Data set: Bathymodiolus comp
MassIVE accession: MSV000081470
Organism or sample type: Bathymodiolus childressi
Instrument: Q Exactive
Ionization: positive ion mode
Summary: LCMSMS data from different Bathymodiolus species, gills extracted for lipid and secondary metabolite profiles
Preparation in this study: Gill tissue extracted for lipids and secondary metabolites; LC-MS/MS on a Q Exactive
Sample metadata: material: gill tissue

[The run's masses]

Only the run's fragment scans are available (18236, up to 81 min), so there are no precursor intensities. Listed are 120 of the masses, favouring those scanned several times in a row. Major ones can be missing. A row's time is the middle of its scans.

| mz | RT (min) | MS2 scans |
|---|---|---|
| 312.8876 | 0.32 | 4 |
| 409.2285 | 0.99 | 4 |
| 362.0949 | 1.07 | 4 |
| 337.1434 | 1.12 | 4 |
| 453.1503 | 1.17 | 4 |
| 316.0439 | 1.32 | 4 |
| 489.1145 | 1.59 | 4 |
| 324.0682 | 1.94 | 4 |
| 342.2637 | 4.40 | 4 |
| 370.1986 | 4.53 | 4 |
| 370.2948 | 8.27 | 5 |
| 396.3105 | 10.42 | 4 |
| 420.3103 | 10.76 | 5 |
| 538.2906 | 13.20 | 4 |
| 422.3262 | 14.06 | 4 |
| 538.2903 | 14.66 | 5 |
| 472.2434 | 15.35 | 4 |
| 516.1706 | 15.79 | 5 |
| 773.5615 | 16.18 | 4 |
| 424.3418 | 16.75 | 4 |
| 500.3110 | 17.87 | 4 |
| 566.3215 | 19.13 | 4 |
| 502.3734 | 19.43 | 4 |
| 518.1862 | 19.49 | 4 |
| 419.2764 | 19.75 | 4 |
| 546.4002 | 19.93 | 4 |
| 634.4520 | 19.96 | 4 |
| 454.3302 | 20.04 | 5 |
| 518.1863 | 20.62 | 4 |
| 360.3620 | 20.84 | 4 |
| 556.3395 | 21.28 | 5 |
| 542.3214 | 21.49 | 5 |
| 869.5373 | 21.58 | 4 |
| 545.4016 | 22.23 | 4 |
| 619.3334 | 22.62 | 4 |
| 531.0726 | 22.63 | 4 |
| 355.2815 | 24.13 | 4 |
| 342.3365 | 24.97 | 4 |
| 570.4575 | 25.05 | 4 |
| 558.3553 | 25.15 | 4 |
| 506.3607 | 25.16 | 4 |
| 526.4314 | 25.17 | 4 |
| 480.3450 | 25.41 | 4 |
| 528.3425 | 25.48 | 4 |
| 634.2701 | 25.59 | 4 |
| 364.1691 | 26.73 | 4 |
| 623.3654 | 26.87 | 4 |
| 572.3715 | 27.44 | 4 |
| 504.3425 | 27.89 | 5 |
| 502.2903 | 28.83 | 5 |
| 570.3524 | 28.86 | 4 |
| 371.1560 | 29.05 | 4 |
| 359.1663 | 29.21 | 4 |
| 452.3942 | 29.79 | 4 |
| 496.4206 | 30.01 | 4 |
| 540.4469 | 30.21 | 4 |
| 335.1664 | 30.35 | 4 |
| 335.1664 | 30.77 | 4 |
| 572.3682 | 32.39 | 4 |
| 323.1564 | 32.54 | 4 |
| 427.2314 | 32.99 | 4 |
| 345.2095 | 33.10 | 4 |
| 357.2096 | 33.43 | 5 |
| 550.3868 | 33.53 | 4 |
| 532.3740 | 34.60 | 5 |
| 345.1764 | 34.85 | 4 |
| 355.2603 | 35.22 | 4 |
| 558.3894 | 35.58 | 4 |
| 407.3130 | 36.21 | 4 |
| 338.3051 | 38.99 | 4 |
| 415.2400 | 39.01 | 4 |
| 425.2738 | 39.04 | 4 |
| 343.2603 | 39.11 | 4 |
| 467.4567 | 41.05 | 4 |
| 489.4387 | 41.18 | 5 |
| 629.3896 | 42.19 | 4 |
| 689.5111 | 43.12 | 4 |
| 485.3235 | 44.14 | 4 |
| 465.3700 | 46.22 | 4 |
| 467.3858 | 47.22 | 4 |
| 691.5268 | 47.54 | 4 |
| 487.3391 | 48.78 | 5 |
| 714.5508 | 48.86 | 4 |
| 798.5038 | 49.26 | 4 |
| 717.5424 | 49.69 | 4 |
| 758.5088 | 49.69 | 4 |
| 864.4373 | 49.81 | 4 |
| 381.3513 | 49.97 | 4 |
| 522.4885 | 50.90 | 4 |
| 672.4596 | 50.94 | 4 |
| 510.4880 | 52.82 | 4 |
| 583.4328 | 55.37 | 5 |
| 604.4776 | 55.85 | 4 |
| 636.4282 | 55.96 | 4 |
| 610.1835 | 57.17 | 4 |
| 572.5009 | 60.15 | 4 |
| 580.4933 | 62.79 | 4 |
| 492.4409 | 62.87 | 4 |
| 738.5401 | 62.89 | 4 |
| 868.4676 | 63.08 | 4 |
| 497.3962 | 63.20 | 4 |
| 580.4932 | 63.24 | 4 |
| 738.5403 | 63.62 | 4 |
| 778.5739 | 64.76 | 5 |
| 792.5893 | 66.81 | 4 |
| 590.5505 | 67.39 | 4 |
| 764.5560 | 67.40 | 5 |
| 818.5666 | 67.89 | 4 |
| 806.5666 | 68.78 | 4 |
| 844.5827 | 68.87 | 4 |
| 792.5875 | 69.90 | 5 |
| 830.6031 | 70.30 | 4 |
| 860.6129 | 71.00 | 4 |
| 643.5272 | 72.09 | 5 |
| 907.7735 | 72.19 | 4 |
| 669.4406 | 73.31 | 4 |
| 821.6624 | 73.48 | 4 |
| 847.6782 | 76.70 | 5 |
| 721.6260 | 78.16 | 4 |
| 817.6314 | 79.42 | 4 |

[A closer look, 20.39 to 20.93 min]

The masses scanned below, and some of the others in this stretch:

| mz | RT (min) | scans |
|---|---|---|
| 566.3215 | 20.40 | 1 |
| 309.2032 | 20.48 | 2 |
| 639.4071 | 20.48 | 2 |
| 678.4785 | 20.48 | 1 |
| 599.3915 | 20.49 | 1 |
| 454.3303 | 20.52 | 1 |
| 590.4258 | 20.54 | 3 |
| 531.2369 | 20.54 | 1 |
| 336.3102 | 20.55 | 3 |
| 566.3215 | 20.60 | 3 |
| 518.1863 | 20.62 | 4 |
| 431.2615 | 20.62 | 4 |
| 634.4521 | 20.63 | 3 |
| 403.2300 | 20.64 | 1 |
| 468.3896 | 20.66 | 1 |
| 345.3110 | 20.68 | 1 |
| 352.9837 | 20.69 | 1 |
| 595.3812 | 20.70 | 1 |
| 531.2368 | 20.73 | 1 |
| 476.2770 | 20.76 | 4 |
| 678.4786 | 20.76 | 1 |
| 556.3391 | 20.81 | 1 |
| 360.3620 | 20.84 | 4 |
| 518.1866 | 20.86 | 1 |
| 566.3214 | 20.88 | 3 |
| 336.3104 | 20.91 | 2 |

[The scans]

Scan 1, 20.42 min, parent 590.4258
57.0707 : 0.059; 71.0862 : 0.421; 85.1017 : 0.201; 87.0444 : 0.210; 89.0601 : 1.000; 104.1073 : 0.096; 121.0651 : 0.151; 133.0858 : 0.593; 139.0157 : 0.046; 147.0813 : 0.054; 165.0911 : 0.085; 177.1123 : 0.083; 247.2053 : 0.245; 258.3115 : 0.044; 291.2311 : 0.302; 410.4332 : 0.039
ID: Tentatively CCCCCCCCCc1ccc(OCCOCCOCCOCCOCCOCCOCCOCCO)cc1 or a related isomer (C31H56O9, [M+NH4]+). Class: Phenol ethers.
Candidates for C31H56O9 [M+NH4]+, with the chance of each: 42% CCCCCCCCCc1ccc(OCCOCCOCCOCCOCCOCCOCCOCCO)cc1 | 7% CCCCCCC(C)(C)c1ccc(OCCOCCOCCOCCOCCOCCOCCOCCO)cc1 | 3% CCC(C)CCC(CC)c1ccc(OCCOCCOCCOCCOCCOCCOCCOCCO)cc1 | 48% not listed
Peaks: 165.0911 = C10H13O2+ | 147.0813 = C10H11O+ | 121.0651 = C8H9O+ | 87.0444 = C4H7O2+ | 85.1017 = C6H13+ | 71.0862 = C5H11+ | 57.0707 = C4H9+

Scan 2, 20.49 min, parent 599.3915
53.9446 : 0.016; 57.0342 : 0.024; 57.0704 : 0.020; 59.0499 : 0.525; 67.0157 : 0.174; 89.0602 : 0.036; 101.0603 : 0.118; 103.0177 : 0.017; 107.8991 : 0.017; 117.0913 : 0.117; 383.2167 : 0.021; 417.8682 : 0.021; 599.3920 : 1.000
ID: Fragments with one fitting formula: 117.0913 C6H13O2+, 101.0603 C5H9O2+, 89.0602 C4H9O2+.

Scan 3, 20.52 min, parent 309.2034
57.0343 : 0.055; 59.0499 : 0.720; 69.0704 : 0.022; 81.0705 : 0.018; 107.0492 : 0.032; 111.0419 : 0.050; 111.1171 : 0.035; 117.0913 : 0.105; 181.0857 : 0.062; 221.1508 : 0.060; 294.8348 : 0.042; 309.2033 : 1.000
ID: [M+Na]+ of C16H30O4; best candidate, uncertain: 2,2,4-Trimethyl-1,3-pentadienol diisobutyrate, CC(C)C(=O)OCC(C)(C)C(OC(=O)C(C)C)C(C)C.
Candidates for C16H30O4 [M+Na]+, with the chance of each: 52% 2,2,4-Trimethyl-1,3-pentadienol diisobutyrate, CC(C)C(=O)OCC(C)(C)C(OC(=O)C(C)C)C(C)C | 48% not listed
Peaks: 309.2033 = C16H30NaO4+ precursor | 117.0913 = C6H13O2+ (loss of C10H17NaO2) | 111.1171 = C8H15+ (loss of C8H15NaO4) | 111.0419 = C4H8NaO2+ (loss of C12H22O2) | 107.0492 = C7H7O+ | 59.0499 = C3H7O+ | 57.0343 = C3H5O+

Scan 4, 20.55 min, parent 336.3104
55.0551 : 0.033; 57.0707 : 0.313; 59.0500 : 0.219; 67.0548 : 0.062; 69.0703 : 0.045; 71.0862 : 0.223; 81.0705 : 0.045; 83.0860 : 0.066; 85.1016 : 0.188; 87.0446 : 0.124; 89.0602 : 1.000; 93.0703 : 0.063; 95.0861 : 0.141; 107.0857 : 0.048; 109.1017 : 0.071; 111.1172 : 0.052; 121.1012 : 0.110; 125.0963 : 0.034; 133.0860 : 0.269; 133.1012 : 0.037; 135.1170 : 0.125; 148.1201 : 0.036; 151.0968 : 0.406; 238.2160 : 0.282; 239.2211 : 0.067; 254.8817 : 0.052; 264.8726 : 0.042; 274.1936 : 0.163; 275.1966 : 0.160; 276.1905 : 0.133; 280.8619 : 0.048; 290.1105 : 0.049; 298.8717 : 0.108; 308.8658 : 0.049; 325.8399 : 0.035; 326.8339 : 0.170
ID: Tentatively Triethylene Glycol Monododecyl Ether, CCCCCCCCCCCCOCCOCCOCCO or a related isomer (C18H38O4, [M+NH4]+).
Peaks: 151.0968 = C6H15O4+ (loss of C12H27N) | 135.1170 = C10H15+ | 121.1012 = C9H13+ | 111.1172 = C8H15+ | 109.1017 = C8H13+ | 107.0857 = C8H11+ | 95.0861 = C7H11+ | 93.0703 = C7H9+ | 87.0446 = C4H7O2+ | 85.1016 = C6H13+ | 83.0860 = C6H11+ | 81.0705 = C6H9+ | 71.0862 = C5H11+ | 69.0703 = C5H9+ | 67.0548 = C5H7+ | 59.0500 = C3H7O+ | 57.0707 = C4H9+

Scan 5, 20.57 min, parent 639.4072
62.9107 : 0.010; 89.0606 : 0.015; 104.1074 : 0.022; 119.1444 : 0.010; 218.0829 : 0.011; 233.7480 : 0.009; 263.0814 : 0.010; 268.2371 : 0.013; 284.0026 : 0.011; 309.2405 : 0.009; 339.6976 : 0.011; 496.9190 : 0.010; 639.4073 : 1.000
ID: Ion formula C33H60NaO10+; adduct and structure open. This ion alone may not settle the call.

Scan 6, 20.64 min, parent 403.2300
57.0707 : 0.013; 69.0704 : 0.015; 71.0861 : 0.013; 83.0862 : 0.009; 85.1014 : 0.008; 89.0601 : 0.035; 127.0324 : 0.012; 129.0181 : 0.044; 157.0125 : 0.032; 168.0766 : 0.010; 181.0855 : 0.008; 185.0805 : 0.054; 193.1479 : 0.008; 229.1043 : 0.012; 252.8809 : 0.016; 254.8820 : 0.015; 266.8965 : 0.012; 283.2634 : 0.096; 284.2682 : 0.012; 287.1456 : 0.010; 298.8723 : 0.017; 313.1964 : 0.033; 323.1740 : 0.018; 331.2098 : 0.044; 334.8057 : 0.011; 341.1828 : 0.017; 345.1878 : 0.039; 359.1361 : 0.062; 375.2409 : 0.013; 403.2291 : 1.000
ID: Fragments with one fitting formula: 89.0601 C4H9O2+, 85.1014 C6H13+, 83.0862 C6H11+, 71.0861 C5H11+, 69.0704 C5H9+. Commonly read as 89.0601 (polyethylene glycol unit), though other structures fit.

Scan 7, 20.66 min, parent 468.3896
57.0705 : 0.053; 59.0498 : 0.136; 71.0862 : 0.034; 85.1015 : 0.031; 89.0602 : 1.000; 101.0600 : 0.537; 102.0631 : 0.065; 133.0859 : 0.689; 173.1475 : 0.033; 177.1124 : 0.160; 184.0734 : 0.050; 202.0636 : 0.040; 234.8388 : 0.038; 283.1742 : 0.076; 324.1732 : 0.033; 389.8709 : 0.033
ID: Likely formula C24H50O7 ([M+NH4]+, ion C24H54NO7+). Class: Organooxygen compounds.
Candidates for C24H50O7 [M+NH4]+, with the chance of each: 52% Hexaethylene glycol monododecyl ether, CCCCCCCCCCCCOCCOCCOCCOCCOCCOCCO | 48% not listed
Peaks: 101.0600 = C5H9O2+ | 59.0498 = C3H7O+ | 57.0705 = C4H9+

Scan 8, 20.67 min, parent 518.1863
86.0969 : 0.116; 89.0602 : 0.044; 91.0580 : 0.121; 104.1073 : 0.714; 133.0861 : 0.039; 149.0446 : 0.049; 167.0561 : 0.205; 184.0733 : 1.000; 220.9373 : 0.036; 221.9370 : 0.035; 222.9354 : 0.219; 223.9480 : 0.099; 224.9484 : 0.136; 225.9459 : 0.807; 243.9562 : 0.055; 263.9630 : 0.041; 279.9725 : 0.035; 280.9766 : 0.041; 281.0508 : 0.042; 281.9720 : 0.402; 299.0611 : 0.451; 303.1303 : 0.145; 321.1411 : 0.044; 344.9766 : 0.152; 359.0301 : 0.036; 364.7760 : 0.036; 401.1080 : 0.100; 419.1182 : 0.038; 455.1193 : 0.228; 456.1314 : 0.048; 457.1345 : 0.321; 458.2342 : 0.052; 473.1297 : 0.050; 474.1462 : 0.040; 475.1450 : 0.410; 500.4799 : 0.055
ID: Fragments with one fitting formula: 104.1073 C5H14NO+, 86.0969 C5H12N+. Commonly read as 104.1073 (choline), though other structures fit.

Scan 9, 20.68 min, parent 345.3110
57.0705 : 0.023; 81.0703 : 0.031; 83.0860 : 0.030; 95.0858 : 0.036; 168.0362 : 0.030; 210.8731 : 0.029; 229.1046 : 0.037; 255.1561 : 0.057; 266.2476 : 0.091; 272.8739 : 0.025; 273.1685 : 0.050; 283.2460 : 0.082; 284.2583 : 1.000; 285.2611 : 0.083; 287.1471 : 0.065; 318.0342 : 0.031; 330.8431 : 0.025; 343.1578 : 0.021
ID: Candidate ion formulas, none certain: C19H41N2O3+, score 0.35.

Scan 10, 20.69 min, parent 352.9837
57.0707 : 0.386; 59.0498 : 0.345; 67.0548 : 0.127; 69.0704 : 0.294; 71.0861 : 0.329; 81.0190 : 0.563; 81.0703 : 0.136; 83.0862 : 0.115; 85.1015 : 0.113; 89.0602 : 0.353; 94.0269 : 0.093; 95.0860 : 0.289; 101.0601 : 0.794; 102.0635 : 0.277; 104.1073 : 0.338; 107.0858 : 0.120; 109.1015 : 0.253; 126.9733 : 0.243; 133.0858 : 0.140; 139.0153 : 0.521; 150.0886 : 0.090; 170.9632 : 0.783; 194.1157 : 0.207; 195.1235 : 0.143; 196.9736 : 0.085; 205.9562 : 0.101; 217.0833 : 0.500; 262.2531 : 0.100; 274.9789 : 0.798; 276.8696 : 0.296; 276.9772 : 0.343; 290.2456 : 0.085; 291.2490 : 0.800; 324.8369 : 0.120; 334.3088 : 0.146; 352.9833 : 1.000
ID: Fragments with one fitting formula: 133.0858 C6H13O3+, 109.1015 C8H13+, 107.0858 C8H11+, 104.1073 C5H14NO+, 101.0601 C5H9O2+, 95.0860 C7H11+, 89.0602 C4H9O2+, 85.1015 C6H13+, 83.0862 C6H11+, 81.0703 C6H9+, 71.0861 C5H11+, 69.0704 C5H9+, 67.0548 C5H7+, 59.0498 C3H7O+. Commonly read as 133.0858 (polyethylene glycol unit), 104.1073 (choline), 89.0602 (polyethylene glycol unit), though other structures fit.

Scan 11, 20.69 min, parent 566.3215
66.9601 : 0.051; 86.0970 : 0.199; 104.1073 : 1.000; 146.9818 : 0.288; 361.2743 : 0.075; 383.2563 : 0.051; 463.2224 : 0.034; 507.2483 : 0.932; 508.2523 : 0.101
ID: Likely the lipid LPC 20:4 (C28H50NO7P, [M+Na]+).
Peaks: 507.2483 = C25H41NaO7P+ (loss of C3H9N) | 361.2743 = C23H37O3+ | 146.9818 = C2H5NaO4P+ | 104.1073 = C5H14NO+ | 86.0970 = C5H12N+

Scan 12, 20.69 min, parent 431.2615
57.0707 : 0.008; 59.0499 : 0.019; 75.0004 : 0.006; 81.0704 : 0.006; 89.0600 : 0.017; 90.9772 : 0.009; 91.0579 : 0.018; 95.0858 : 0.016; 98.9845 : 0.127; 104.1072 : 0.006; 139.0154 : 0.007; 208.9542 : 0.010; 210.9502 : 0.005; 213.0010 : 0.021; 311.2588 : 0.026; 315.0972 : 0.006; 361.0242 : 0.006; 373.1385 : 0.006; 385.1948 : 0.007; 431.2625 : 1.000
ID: Likely formula C20H40O8 ([M+Na]+, ion C20H40NaO8+). Class: Carboxylic acids and derivatives. This ion alone may not settle the call.
Peaks: 431.2625 = C20H40NaO8+ precursor | 311.2588 = C19H35O3+ | 95.0858 = C7H11+ | 89.0600 = C4H9O2+ | 81.0704 = C6H9+ | 59.0499 = C3H7O+ | 57.0707 = C4H9+

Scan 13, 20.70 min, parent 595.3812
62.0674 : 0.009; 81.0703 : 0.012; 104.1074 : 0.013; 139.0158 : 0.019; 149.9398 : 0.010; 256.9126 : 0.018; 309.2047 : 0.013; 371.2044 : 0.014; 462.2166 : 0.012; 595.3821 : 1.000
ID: Ion formula C31H56NaO9+; adduct and structure open. This ion alone may not settle the call.

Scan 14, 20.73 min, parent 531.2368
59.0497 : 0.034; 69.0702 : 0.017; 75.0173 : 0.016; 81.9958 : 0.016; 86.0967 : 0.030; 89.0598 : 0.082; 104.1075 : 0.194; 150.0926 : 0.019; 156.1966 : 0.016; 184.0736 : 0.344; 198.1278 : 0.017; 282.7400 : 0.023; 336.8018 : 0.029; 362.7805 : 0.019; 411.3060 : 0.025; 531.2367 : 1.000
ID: Fragments with one fitting formula: 104.1075 C5H14NO+, 89.0598 C4H9O2+, 86.0967 C5H12N+, 59.0497 C3H7O+. Commonly read as 104.1075 (choline), 89.0598 (polyethylene glycol unit), though other structures fit. Candidate ion formulas, none certain: C24H39N2O9S+, score 0.11.

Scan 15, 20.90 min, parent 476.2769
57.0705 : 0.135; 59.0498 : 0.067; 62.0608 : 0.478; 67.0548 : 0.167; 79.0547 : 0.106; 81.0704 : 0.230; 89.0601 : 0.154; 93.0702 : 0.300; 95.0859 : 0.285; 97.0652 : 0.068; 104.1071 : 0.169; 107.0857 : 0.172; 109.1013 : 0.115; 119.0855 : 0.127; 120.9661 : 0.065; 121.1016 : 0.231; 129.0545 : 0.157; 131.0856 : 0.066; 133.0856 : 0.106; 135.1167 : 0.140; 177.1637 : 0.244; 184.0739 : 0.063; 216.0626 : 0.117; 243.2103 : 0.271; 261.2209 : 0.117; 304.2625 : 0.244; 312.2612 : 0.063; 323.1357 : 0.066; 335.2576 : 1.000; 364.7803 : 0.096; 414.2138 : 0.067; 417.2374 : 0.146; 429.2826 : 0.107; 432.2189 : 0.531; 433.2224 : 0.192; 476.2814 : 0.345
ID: Ion formula C23H43NO7P+; adduct and structure open. Class: Glycerophospholipids.
Peaks: 476.2814 = C23H43NO7P+ precursor | 184.0739 = C5H15NO4P+ | 177.1637 = C13H21+ | 135.1167 = C10H15+ | 133.0856 = C6H13O3+ | 131.0856 = C10H11+ | 129.0545 = C6H9O3+ | 121.1016 = C9H13+ | 119.0855 = C9H11+ | 109.1013 = C8H13+ | 107.0857 = C8H11+ | 104.1071 = C5H14NO+ | 97.0652 = C6H9O+ | 95.0859 = C7H11+ | 93.0702 = C7H9+ | 89.0601 = C4H9O2+ | 81.0704 = C6H9+ | 79.0547 = C6H7+ | 67.0548 = C5H7+ | 62.0608 = C2H8NO+ | 59.0498 = C3H7O+ | 57.0705 = C4H9+

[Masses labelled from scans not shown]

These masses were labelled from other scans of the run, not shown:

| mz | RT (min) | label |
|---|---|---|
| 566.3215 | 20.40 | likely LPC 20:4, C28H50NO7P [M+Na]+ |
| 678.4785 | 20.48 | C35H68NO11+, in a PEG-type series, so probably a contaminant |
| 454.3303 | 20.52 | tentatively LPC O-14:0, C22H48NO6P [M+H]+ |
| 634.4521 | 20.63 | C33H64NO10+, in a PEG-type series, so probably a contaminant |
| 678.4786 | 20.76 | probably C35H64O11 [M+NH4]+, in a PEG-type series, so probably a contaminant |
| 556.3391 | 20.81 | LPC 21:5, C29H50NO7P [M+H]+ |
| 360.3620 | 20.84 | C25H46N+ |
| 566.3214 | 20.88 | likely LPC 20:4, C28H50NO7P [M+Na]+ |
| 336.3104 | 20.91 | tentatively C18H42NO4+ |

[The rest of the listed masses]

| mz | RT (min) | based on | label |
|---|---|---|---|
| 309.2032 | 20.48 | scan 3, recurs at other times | tentatively 2,2,4-Trimethyl-1,3-pentadienol diisobutyrate, C16H30O4 [M+Na]+, usually a lab contaminant (perhaps background, or a peak's tail) |
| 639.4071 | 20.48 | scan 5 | probably C33H60NaO10+ |
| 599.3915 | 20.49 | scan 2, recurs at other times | unassigned (perhaps background, or a peak's tail) |
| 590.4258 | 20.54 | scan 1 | tentatively CCCCCCCCCc1ccc(OCCOCCOCCOCCOCCOCCOCCOCCO)cc1 or an isomer, C31H56O9 [M+NH4]+, usually a lab contaminant |
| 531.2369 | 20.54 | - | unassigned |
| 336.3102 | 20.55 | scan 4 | tentatively Triethylene Glycol Monododecyl Ether or an isomer, C18H38O4 [M+NH4]+, usually a lab contaminant |
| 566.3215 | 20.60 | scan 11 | likely LPC 20:4, C28H50NO7P [M+Na]+ |
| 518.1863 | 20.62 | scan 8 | unassigned |
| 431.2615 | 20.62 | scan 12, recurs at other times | probably C20H40O8 [M+Na]+ (perhaps background, or a peak's tail) |
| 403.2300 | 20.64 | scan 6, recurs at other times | unassigned (perhaps background, or a peak's tail) |
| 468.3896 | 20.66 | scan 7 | probably C24H50O7 [M+NH4]+ |
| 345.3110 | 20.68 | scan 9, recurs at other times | unassigned (perhaps background, or a peak's tail) |
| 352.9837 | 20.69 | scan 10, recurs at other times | unassigned (perhaps background, or a peak's tail) |
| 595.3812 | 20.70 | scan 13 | probably C31H56NaO9+ |
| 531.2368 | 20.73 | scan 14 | unassigned |
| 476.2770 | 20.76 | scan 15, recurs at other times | C23H43NO7P+ (perhaps background, or a peak's tail) |
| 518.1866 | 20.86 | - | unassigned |